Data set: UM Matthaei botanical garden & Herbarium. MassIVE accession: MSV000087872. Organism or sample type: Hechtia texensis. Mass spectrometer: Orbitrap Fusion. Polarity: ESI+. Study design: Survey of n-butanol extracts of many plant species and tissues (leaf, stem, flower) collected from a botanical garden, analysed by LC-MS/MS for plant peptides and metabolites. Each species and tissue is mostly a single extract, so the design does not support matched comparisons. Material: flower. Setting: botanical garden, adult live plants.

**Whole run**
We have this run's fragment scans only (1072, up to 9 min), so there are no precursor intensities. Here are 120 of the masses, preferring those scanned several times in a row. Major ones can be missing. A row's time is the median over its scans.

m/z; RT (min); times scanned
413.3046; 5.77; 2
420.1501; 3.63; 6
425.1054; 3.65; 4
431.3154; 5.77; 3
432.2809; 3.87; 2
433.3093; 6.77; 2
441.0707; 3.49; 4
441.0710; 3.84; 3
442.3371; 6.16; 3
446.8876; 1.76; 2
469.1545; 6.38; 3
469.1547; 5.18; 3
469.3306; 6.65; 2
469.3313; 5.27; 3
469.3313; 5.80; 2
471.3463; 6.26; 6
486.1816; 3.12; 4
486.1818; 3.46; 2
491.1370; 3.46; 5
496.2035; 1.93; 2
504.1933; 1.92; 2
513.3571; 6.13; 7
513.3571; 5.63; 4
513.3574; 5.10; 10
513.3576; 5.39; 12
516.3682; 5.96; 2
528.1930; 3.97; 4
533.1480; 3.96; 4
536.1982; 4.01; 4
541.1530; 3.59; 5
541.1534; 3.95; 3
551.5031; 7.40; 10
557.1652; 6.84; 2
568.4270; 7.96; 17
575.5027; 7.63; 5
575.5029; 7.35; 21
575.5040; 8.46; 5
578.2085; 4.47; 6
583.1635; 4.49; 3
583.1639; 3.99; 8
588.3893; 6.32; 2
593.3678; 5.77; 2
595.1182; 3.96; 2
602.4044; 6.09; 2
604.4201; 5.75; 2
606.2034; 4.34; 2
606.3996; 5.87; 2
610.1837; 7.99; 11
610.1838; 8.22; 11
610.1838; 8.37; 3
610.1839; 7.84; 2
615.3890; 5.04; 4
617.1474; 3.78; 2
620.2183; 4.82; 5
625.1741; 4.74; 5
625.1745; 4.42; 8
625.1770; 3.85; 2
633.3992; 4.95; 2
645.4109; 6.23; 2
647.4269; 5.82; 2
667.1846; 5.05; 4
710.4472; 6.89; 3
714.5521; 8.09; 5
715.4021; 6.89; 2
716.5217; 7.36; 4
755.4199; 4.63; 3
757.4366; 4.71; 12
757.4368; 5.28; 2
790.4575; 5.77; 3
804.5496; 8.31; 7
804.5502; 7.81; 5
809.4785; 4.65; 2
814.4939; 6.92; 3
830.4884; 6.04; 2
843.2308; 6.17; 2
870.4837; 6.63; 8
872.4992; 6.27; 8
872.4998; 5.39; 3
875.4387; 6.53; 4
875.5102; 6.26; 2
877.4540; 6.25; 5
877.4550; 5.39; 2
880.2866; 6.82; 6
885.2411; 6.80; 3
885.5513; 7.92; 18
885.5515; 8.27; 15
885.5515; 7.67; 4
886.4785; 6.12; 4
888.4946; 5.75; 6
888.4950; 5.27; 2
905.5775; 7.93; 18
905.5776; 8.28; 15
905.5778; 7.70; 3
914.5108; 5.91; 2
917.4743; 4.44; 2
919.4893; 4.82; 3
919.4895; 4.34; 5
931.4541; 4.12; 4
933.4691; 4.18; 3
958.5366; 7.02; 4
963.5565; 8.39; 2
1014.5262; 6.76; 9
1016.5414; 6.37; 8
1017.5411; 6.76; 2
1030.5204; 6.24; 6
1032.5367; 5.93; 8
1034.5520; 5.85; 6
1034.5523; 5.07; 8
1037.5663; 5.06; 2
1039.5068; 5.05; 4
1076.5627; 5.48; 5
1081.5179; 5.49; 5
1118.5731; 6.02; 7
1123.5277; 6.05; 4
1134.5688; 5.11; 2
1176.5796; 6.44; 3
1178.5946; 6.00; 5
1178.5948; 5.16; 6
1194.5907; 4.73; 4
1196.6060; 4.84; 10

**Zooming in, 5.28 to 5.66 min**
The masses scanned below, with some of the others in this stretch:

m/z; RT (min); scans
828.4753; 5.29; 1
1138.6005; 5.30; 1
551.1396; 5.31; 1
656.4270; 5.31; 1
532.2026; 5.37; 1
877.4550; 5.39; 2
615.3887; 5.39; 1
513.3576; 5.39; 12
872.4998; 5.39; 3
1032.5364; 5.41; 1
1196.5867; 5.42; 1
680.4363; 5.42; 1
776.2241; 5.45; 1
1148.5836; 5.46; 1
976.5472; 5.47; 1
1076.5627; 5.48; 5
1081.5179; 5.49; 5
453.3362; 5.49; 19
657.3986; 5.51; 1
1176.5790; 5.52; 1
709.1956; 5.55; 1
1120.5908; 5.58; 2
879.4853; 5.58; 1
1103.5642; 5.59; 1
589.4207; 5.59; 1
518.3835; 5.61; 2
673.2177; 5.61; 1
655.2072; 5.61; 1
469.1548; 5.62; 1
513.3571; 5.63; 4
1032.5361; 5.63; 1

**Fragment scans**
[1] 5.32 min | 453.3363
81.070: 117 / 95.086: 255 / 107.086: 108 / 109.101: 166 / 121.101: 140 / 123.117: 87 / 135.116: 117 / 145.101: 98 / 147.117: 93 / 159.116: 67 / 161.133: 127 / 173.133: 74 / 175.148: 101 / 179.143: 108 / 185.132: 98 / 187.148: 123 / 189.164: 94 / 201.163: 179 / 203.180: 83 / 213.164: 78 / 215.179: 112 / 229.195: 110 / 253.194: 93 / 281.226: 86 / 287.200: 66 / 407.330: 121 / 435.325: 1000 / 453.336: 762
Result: Level 3: related to the [M+H-H2O]+ ion of Maslinic acid, CC1(C)CCC2(C(=O)O)CCC3(C)C(=CCC4C5(C)CC(O)C(O)C(C)(C)C5CCC43C)C2C1, with -H2 (-2.0157 Da). (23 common, 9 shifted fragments) That gives C30H45O3+. The scaffold is a hypothesis.
Assigned peaks:
81.070 C6H9+
95.086 C7H11+
107.086 C8H11+
109.101 C8H13+
121.101 C9H13+
123.117 C9H15+
135.116 C10H15+
145.101 C11H13+
147.117 C11H15+
159.116 C12H15+
161.133 C12H17+
173.133 C13H17+
175.148 C13H19+
185.132 C14H17+
187.148 C14H19+
189.164 C14H21+
201.163 C15H21+
203.180 C15H23+
213.164 C16H21+
215.179 C16H23+
229.195 C17H25+
253.194 C19H25+
287.200 C19H27O2+
407.330 C29H43O+
435.325 C30H43O2+
453.336 C30H45O3+ precursor

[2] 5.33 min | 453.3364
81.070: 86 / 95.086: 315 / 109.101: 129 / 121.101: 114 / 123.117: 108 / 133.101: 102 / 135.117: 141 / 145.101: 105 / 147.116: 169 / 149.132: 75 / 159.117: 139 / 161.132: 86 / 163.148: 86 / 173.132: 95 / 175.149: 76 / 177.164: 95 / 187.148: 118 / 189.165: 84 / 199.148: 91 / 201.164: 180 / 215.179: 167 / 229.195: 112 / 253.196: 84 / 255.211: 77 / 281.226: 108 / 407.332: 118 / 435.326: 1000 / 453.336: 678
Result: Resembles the [M+H-H2O]+ spectrum of Maslinic acid (CC1(C)CCC2(C(=O)O)CCC3(C)C(=CCC4C5(C)CC(O)C(O)C(C)(C)C5CCC43C)C2C1, m/z 455.3520); the precursor differs by -H2. (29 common, 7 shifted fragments) That gives C30H45O3+. The link is tentative.
Assigned peaks:
81.070 C6H9+
95.086 C7H11+
109.101 C8H13+
121.101 C9H13+
123.117 C9H15+
133.101 C10H13+
135.117 C10H15+
145.101 C11H13+
147.116 C11H15+
149.132 C11H17+
159.117 C12H15+
161.132 C12H17+
163.148 C12H19+
173.132 C13H17+
175.149 C13H19+
187.148 C14H19+
189.165 C14H21+
199.148 C15H19+
201.164 C15H21+
215.179 C16H23+
229.195 C17H25+
253.196 C19H25+
255.211 C19H27+
407.332 C29H43O+
435.326 C30H43O2+
453.336 C30H45O3+ precursor

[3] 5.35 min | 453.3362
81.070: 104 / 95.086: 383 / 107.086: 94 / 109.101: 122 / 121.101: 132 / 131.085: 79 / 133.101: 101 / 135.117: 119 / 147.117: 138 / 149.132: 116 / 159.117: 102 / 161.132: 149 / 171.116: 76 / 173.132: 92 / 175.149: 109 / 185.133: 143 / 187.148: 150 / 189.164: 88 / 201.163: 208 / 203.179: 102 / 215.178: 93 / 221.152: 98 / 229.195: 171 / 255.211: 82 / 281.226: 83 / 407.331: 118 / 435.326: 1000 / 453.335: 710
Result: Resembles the [M+H-H2O]+ spectrum of Maslinic acid (CC1(C)CCC2(C(=O)O)CCC3(C)C(=CCC4C5(C)CC(O)C(O)C(C)(C)C5CCC43C)C2C1, m/z 455.3520); the precursor differs by -H2. 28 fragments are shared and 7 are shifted. Ion formula C30H45O3+. The formula is firmer than the structure.
Assigned peaks:
81.070 C6H9+
95.086 C7H11+
107.086 C8H11+
109.101 C8H13+
121.101 C9H13+
131.085 C10H11+
133.101 C10H13+
135.117 C10H15+
147.117 C11H15+
149.132 C11H17+
159.117 C12H15+
161.132 C12H17+
171.116 C13H15+
173.132 C13H17+
175.149 C13H19+
185.133 C14H17+
187.148 C14H19+
189.164 C14H21+
203.179 C15H23+
229.195 C17H25+
255.211 C19H27+
407.331 C29H43O+
435.326 C30H43O2+
453.335 C30H45O3+ precursor

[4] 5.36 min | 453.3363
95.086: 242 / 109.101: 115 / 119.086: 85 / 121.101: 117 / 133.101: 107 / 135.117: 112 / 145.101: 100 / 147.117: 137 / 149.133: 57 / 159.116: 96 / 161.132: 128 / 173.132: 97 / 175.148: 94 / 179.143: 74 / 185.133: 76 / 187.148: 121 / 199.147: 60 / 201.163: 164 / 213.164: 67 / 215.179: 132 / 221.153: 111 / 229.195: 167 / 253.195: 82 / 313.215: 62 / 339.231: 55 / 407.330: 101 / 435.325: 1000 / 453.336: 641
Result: Level 3: related to the [M+H-H2O]+ ion of Maslinic acid, CC1(C)CCC2(C(=O)O)CCC3(C)C(=CCC4C5(C)CC(O)C(O)C(C)(C)C5CCC43C)C2C1, with -H2 (-2.0157 Da). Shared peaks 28, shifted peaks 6. That gives C30H45O3+. The formula is firmer than the structure.
Assigned peaks:
95.086 C7H11+
109.101 C8H13+
119.086 C9H11+
121.101 C9H13+
133.101 C10H13+
135.117 C10H15+
145.101 C11H13+
147.117 C11H15+
149.133 C11H17+
159.116 C12H15+
161.132 C12H17+
173.132 C13H17+
175.148 C13H19+
185.133 C14H17+
187.148 C14H19+
199.147 C15H19+
201.163 C15H21+
213.164 C16H21+
215.179 C16H23+
229.195 C17H25+
253.195 C19H25+
313.215 C21H29O2+
407.330 C29H43O+
435.325 C30H43O2+
453.336 C30H45O3+ precursor

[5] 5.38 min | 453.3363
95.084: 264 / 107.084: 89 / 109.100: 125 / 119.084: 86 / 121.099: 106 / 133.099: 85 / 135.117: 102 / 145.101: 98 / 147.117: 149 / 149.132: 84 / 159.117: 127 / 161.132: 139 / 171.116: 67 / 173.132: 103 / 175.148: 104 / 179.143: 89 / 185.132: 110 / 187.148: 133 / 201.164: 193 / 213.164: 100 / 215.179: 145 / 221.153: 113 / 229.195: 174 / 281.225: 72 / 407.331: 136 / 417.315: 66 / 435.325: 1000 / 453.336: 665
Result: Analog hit: Betulonic acid | C=C(C)C1CCC2(C(=O)O)CCC3(C)C(CCC4C5(C)CCC(=O)C(C)(C)C5CCC43C)C12 | [M+H]+ | delta -2.0157 | -H2. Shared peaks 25, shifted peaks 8. That gives C30H44O3 ([M+H]+). The formula is firmer than the structure.
Assigned peaks:
135.117 C10H15+
145.101 C11H13+
147.117 C11H15+
149.132 C11H17+
159.117 C12H15+
161.132 C12H17+
171.116 C13H15+
173.132 C13H17+
175.148 C13H19+
185.132 C14H17+
187.148 C14H19+
201.164 C15H21+
213.164 C16H21+
215.179 C16H23+
281.225 C21H29+
407.331 C29H43O+
435.325 C30H43O2+
453.336 C30H45O3+ precursor

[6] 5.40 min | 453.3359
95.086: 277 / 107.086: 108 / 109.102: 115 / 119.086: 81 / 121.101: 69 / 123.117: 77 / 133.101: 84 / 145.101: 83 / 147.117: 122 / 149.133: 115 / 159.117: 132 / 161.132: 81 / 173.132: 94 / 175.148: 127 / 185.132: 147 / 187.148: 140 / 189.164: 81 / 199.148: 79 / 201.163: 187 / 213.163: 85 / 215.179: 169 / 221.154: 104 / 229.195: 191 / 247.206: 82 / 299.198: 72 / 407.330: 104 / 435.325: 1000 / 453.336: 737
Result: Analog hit: Maslinic acid | CC1(C)CCC2(C(=O)O)CCC3(C)C(=CCC4C5(C)CC(O)C(O)C(C)(C)C5CCC43C)C2C1 | [M+H-H2O]+ | delta -2.0157 | -H2. (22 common, 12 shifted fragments) Ion formula C30H45O3+. The formula is firmer than the structure.
Assigned peaks:
95.086 C7H11+
107.086 C8H11+
109.102 C8H13+
119.086 C9H11+
121.101 C9H13+
123.117 C9H15+
133.101 C10H13+
145.101 C11H13+
147.117 C11H15+
149.133 C11H17+
159.117 C12H15+
161.132 C12H17+
173.132 C13H17+
175.148 C13H19+
185.132 C14H17+
187.148 C14H19+
189.164 C14H21+
199.148 C15H19+
201.163 C15H21+
213.163 C16H21+
215.179 C16H23+
229.195 C17H25+
407.330 C29H43O+
435.325 C30H43O2+
453.336 C30H45O3+ precursor

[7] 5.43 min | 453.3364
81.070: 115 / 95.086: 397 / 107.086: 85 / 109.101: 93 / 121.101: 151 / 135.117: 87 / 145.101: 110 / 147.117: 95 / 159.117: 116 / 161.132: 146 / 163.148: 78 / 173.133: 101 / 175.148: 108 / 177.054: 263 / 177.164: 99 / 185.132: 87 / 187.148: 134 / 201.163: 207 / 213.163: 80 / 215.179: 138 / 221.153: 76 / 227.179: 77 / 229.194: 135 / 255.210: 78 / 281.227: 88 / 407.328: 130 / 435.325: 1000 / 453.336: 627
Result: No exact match. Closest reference: a known compound, CC(CCCNc1ccc(O)cc1)C1CCC2C3CC(O)C4CC(O)CCC4(C)C3CCC12C ([M+H]+ 470.3629), shifted by -17.0265 (-H3N). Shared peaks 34, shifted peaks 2. That gives C30H45O3+. The link is tentative.
Assigned peaks:
81.070 C6H9+
95.086 C7H11+
107.086 C8H11+
109.101 C8H13+
121.101 C9H13+
135.117 C10H15+
145.101 C11H13+
147.117 C11H15+
159.117 C12H15+
161.132 C12H17+
163.148 C12H19+
173.133 C13H17+
175.148 C13H19+
177.164 C13H21+
185.132 C14H17+
187.148 C14H19+
201.163 C15H21+
213.163 C16H21+
215.179 C16H23+
227.179 C17H23+
229.194 C17H25+
255.210 C19H27+
435.325 C30H43O2+
453.336 C30H45O3+ precursor

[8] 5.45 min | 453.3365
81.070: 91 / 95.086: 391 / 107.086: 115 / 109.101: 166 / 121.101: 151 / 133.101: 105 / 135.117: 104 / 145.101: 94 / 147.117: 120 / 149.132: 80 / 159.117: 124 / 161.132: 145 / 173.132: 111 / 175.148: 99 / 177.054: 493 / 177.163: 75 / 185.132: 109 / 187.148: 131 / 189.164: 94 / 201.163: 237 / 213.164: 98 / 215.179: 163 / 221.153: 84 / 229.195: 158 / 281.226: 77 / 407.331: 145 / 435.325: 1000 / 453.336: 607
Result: The ion is C30H45O3+. (p = 1.00).
Assigned peaks:
81.070 C6H9+
95.086 C7H11+
107.086 C8H11+
109.101 C8H13+
121.101 C9H13+
133.101 C10H13+
135.117 C10H15+
145.101 C11H13+
147.117 C11H15+
149.132 C11H17+
159.117 C12H15+
161.132 C12H17+
173.132 C13H17+
175.148 C13H19+
177.054 C10H9O3+
177.163 C13H21+
185.132 C14H17+
187.148 C14H19+
189.164 C14H21+
201.163 C15H21+
213.164 C16H21+
215.179 C16H23+
221.153 C14H21O2+
229.195 C17H25+
281.226 C21H29+
407.331 C29H43O+
435.325 C30H43O2+
453.336 C30H45O3+ precursor

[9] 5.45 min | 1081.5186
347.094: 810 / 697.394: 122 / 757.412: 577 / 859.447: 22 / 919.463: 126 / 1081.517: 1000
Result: Likely formula C52H82O22 ([M+Na]+, ion C52H82NaO22+). (p = 0.92).
Assigned peaks:
347.094 C12H20NaO10+
757.412 C40H62NaO12+
919.463 C46H72NaO17+
1081.517 C52H82NaO22+ precursor

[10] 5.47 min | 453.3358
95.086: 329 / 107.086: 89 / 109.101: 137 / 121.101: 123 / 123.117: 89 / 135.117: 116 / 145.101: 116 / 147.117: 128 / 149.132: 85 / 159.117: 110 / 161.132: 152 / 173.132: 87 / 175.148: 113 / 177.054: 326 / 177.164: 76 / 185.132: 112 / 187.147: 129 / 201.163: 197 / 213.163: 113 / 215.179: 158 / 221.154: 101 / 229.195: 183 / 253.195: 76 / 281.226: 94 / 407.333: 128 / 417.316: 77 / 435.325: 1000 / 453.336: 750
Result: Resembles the [M+H]+ spectrum of Betulonic acid (C=C(C)C1CCC2(C(=O)O)CCC3(C)C(CCC4C5(C)CCC(=O)C(C)(C)C5CCC43C)C12, m/z 455.3520); the precursor differs by -H2. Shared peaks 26, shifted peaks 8. Likely C30H44O3, observed as [M+H]+. The link is tentative.
Assigned peaks:
95.086 C7H11+
107.086 C8H11+
109.101 C8H13+
121.101 C9H13+
123.117 C9H15+
135.117 C10H15+
145.101 C11H13+
147.117 C11H15+
149.132 C11H17+
159.117 C12H15+
161.132 C12H17+
173.132 C13H17+
175.148 C13H19+
177.164 C13H21+
185.132 C14H17+
187.147 C14H19+
201.163 C15H21+
215.179 C16H23+
253.195 C19H25+
281.226 C21H29+
435.325 C30H43O2+
453.336 C30H45O3+ precursor

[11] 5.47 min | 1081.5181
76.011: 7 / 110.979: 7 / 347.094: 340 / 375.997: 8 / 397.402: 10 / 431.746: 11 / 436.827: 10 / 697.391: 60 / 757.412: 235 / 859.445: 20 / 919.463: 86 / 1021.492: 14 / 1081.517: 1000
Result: Likely formula C52H82O22 ([M+Na]+, ion C52H82NaO22+). (p = 0.91).
Assigned peaks:
347.094 C12H20NaO10+
697.391 C38H58NaO10+
757.412 C40H62NaO12+
919.463 C46H72NaO17+
1081.517 C52H82NaO22+ precursor

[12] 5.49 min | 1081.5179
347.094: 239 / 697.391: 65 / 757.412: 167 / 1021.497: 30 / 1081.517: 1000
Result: Likely formula C52H82O22 ([M+Na]+, ion C52H82NaO22+). (p = 0.92).
Assigned peaks:
347.094 C12H20NaO10+
697.391 C38H58NaO10+
757.412 C40H62NaO12+
1021.497 C50H78NaO20+
1081.517 C52H82NaO22+ precursor

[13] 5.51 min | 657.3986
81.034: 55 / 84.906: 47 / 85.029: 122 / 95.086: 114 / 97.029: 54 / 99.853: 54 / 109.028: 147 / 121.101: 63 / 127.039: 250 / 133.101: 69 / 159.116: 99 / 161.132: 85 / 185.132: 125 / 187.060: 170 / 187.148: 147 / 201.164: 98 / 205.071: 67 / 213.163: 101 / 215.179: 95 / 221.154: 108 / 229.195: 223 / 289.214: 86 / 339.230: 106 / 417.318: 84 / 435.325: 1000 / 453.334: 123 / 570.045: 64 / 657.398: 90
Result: Best ion formula, uncertain: C38H57O9+. (p = 0.78).
Assigned peaks:
81.034 C5H5O+
85.029 C4H5O2+
95.086 C7H11+
97.029 C5H5O2+
109.028 C6H5O2+
121.101 C9H13+
133.101 C10H13+
161.132 C12H17+
185.132 C14H17+
187.060 C8H11O5+
187.148 C14H19+
201.164 C15H21+
205.071 C8H13O6+
215.179 C16H23+
221.154 C14H21O2+
229.195 C17H25+
435.325 C30H43O2+
657.398 C38H57O9+ precursor

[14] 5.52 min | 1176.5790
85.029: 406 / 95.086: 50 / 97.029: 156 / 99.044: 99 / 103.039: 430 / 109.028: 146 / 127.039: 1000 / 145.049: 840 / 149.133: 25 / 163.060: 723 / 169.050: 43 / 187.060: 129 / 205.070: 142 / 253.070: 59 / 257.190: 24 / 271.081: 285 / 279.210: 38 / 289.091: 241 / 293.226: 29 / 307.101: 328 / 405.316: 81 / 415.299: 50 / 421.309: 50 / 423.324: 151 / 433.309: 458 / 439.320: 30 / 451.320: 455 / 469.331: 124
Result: Likely formula C56H86O25 ([M+NH4]+, ion C56H90NO25+). (p = 0.83).
Assigned peaks:
85.029 C4H5O2+
95.086 C7H11+
97.029 C5H5O2+
99.044 C5H7O2+
103.039 C4H7O3+
109.028 C6H5O2+
145.049 C6H9O4+
163.060 C6H11O5+
169.050 C8H9O4+
187.060 C8H11O5+
205.070 C8H13O6+
253.070 C12H13O6+
271.081 C12H15O7+
289.091 C12H17O8+
307.101 C12H19O9+
405.316 C29H41O+
415.299 C30H39O+
421.309 C29H41O2+
433.309 C30H41O2+
451.320 C30H43O3+
469.331 C30H45O4+

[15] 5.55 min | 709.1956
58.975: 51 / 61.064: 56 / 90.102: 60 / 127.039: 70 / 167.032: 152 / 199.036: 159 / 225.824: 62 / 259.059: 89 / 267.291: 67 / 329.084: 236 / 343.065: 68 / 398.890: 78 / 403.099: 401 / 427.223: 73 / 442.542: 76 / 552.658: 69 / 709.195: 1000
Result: Best ion formula, uncertain: C30H38NaO18+. (p = 0.85).
Ranked candidates for C30H38O18 [M+Na]+:
COc1cc(C=CC(=O)OCC2OC(COC(C)=O)(OC3OC(COC(C)=O)C(OC(C)=O)C(O)C3OC(C)=O)C(O)C2O)ccc1O 16%
COc1cc(C=CC(=O)OC2C(O)C(CO)OC2(COC(C)=O)OC2OC(COC(C)=O)C(O)C(OC(C)=O)C2OC(C)=O)ccc1O 10%
other 74%
Assigned peaks:
61.064 C3H9O+
167.032 C6H8NaO4+
199.036 C10H8NaO3+
329.084 C12H18NaO9+
403.099 C18H20NaO9+
709.195 C30H38NaO18+ precursor

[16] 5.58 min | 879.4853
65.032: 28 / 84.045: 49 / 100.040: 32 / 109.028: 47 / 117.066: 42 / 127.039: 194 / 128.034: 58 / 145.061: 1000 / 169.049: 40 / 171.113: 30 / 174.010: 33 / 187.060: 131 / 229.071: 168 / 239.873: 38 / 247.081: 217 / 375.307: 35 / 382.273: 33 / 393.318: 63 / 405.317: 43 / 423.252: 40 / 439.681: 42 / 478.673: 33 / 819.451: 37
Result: Low-mass fragments fit 145.061 C5H9N2O3+, 128.034 C5H6NO3+.

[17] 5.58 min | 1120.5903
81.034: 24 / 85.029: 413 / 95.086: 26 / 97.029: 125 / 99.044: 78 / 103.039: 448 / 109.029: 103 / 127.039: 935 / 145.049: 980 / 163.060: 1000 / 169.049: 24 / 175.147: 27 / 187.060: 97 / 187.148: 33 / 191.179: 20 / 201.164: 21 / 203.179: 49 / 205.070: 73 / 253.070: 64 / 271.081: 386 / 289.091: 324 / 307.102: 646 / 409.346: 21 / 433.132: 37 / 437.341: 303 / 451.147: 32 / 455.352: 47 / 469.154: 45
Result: Best ion formula, uncertain: C54H90NO23+. (p = 0.67).
Assigned peaks:
85.029 C4H5O2+
97.029 C5H5O2+
99.044 C5H7O2+
103.039 C4H7O3+
109.029 C6H5O2+
145.049 C6H9O4+
163.060 C6H11O5+
187.060 C8H11O5+
203.179 C15H23+
205.070 C8H13O6+
253.070 C12H13O6+
271.081 C12H15O7+
289.091 C12H17O8+
307.102 C12H19O9+
437.341 C30H45O2+
455.352 C30H47O3+
469.154 C18H29O14+

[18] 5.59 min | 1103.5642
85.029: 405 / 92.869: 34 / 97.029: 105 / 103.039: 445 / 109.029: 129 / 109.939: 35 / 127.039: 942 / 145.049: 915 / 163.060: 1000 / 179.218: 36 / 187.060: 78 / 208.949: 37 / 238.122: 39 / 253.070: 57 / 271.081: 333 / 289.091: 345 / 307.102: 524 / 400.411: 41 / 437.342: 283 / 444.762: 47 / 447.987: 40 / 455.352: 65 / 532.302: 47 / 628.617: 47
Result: Likely formula C54H86O23 ([M+H]+, ion C54H87O23+). (p = 0.84). Class: Prenol lipids.
Assigned peaks:
85.029 C4H5O2+
97.029 C5H5O2+
103.039 C4H7O3+
109.029 C6H5O2+
145.049 C6H9O4+
163.060 C6H11O5+
187.060 C8H11O5+
253.070 C12H13O6+
271.081 C12H15O7+
289.091 C12H17O8+
307.102 C12H19O9+
437.342 C30H45O2+
455.352 C30H47O3+

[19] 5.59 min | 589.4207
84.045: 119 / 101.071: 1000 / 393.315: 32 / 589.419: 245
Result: Tentative formulas, best first: C34H57N2O6+ 0.58. If C34H57N2O6+: peaks explained: 101.071 C4H9N2O+, 84.045 C4H6NO+.

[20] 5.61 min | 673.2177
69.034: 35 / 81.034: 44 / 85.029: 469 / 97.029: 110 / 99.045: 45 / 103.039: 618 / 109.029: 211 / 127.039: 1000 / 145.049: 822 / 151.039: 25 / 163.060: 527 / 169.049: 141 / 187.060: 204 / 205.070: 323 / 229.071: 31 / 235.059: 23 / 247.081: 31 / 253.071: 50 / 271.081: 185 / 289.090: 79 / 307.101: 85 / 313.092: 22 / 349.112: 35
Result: The ion is C26H41O20+. (p = 0.98).
Assigned peaks:
81.034 C5H5O+
85.029 C4H5O2+
97.029 C5H5O2+
99.045 C5H7O2+
103.039 C4H7O3+
109.029 C6H5O2+
145.049 C6H9O4+
163.060 C6H11O5+
169.049 C8H9O4+
187.060 C8H11O5+
205.070 C8H13O6+
253.071 C12H13O6+
271.081 C12H15O7+
307.101 C12H19O9+

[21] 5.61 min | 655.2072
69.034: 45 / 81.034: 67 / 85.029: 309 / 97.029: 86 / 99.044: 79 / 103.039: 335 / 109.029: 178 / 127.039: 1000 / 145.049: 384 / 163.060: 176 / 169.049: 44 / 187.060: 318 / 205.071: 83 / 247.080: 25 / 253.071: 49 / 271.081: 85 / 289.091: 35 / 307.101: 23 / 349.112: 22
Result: Best ion formula, uncertain: C26H39O19+. (p = 0.65).
Assigned peaks:
69.034 C4H5O+
81.034 C5H5O+
85.029 C4H5O2+
97.029 C5H5O2+
99.044 C5H7O2+
103.039 C4H7O3+
109.029 C6H5O2+
145.049 C6H9O4+
163.060 C6H11O5+
169.049 C8H9O4+
187.060 C8H11O5+
205.071 C8H13O6+
253.071 C12H13O6+
271.081 C12H15O7+

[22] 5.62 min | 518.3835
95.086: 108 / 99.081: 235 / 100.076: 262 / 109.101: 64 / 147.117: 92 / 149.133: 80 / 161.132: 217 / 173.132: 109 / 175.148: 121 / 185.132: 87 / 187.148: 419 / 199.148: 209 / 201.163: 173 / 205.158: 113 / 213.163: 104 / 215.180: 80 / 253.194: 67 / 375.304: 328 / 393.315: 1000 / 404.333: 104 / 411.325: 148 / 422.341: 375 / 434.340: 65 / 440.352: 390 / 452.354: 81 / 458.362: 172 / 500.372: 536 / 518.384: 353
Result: The ion is C31H52NO5+. (p = 1.00).
Assigned peaks:
95.086 C7H11+
99.081 C6H11O+
100.076 C5H10NO+
109.101 C8H13+
147.117 C11H15+
149.133 C11H17+
161.132 C12H17+
173.132 C13H17+
175.148 C13H19+
185.132 C14H17+
187.148 C14H19+
199.148 C15H19+
201.163 C15H21+
205.158 C14H21O+
213.163 C16H21+
215.180 C16H23+
253.194 C19H25+
375.304 C28H39+
393.315 C28H41O+
404.333 C29H42N+
411.325 C28H43O2+
422.341 C29H44NO+
434.340 C30H44NO+
440.352 C29H46NO2+
452.354 C30H46NO2+
458.362 C29H48NO3+
500.372 C31H50NO4+
518.384 C31H52NO5+ precursor

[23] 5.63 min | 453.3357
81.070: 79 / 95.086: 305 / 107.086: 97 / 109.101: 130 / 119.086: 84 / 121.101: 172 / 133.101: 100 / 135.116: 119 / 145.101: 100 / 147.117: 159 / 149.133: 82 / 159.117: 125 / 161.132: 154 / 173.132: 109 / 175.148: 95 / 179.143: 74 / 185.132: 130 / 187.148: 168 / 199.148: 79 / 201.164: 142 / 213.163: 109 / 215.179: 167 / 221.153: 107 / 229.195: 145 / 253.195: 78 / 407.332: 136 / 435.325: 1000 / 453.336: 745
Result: The ion is C30H45O3+. (p = 1.00).
Assigned peaks:
81.070 C6H9+
95.086 C7H11+
107.086 C8H11+
109.101 C8H13+
119.086 C9H11+
121.101 C9H13+
133.101 C10H13+
135.116 C10H15+
145.101 C11H13+
147.117 C11H15+
149.133 C11H17+
159.117 C12H15+
161.132 C12H17+
173.132 C13H17+
175.148 C13H19+
179.143 C12H19O+
185.132 C14H17+
187.148 C14H19+
199.148 C15H19+
201.164 C15H21+
213.163 C16H21+
215.179 C16H23+
221.153 C14H21O2+
229.195 C17H25+
253.195 C19H25+
407.332 C29H43O+
435.325 C30H43O2+
453.336 C30H45O3+ precursor

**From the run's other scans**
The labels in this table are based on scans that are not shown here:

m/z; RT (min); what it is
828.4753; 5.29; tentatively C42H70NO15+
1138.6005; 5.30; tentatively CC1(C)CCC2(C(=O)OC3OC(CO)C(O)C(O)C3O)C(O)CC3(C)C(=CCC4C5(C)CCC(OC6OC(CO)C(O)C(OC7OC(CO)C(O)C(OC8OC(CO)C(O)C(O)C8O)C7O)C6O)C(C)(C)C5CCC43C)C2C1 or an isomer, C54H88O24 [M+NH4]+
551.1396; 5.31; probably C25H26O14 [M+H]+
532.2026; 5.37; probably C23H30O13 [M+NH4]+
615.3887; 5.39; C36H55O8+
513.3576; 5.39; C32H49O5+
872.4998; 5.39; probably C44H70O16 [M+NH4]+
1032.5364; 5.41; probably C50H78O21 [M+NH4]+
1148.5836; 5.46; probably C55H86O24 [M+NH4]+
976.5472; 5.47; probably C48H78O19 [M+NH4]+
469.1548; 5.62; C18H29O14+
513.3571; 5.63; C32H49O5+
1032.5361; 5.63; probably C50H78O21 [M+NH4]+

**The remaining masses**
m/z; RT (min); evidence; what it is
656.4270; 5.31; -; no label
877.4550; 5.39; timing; probably [M+Na]+ of the molecule that gives 872.4998 (C44H70O16)
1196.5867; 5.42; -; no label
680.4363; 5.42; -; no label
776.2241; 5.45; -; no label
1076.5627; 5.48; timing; probably [M+NH4]+ of the molecule that gives 1081.5179 (C52H82O22)
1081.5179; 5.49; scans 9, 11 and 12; probably C52H82O22 [M+Na]+
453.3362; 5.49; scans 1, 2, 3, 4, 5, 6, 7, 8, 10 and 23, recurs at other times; probably C30H44O3 [M+H]+ (perhaps background, or a peak's tail)
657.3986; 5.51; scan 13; tentatively C38H57O9+
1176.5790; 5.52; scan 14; probably C56H86O25 [M+NH4]+
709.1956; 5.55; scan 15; tentatively C30H38NaO18+
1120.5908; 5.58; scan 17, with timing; probably [M+NH4]+ of the molecule that gives 1103.5642 (C54H86O23)
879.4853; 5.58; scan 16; no label
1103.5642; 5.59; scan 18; probably C54H86O23 [M+H]+
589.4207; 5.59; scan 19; no label
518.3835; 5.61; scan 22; C31H52NO5+
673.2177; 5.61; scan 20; C26H41O20+
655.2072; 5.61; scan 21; tentatively C26H39O19+

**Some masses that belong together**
- At 5.39 min, 2 masses probably come from one molecule, C44H70O16: 872.4998 [M+NH4]+ and 877.4550 [M+Na]+.
- At 5.49 min, 2 masses probably come from one molecule, C52H82O22: 1081.5179 [M+Na]+ and 1076.5627 [M+NH4]+.
- At 5.59 min, 2 masses probably come from one molecule, C54H86O23: 1103.5642 [M+H]+ and 1120.5908 [M+NH4]+.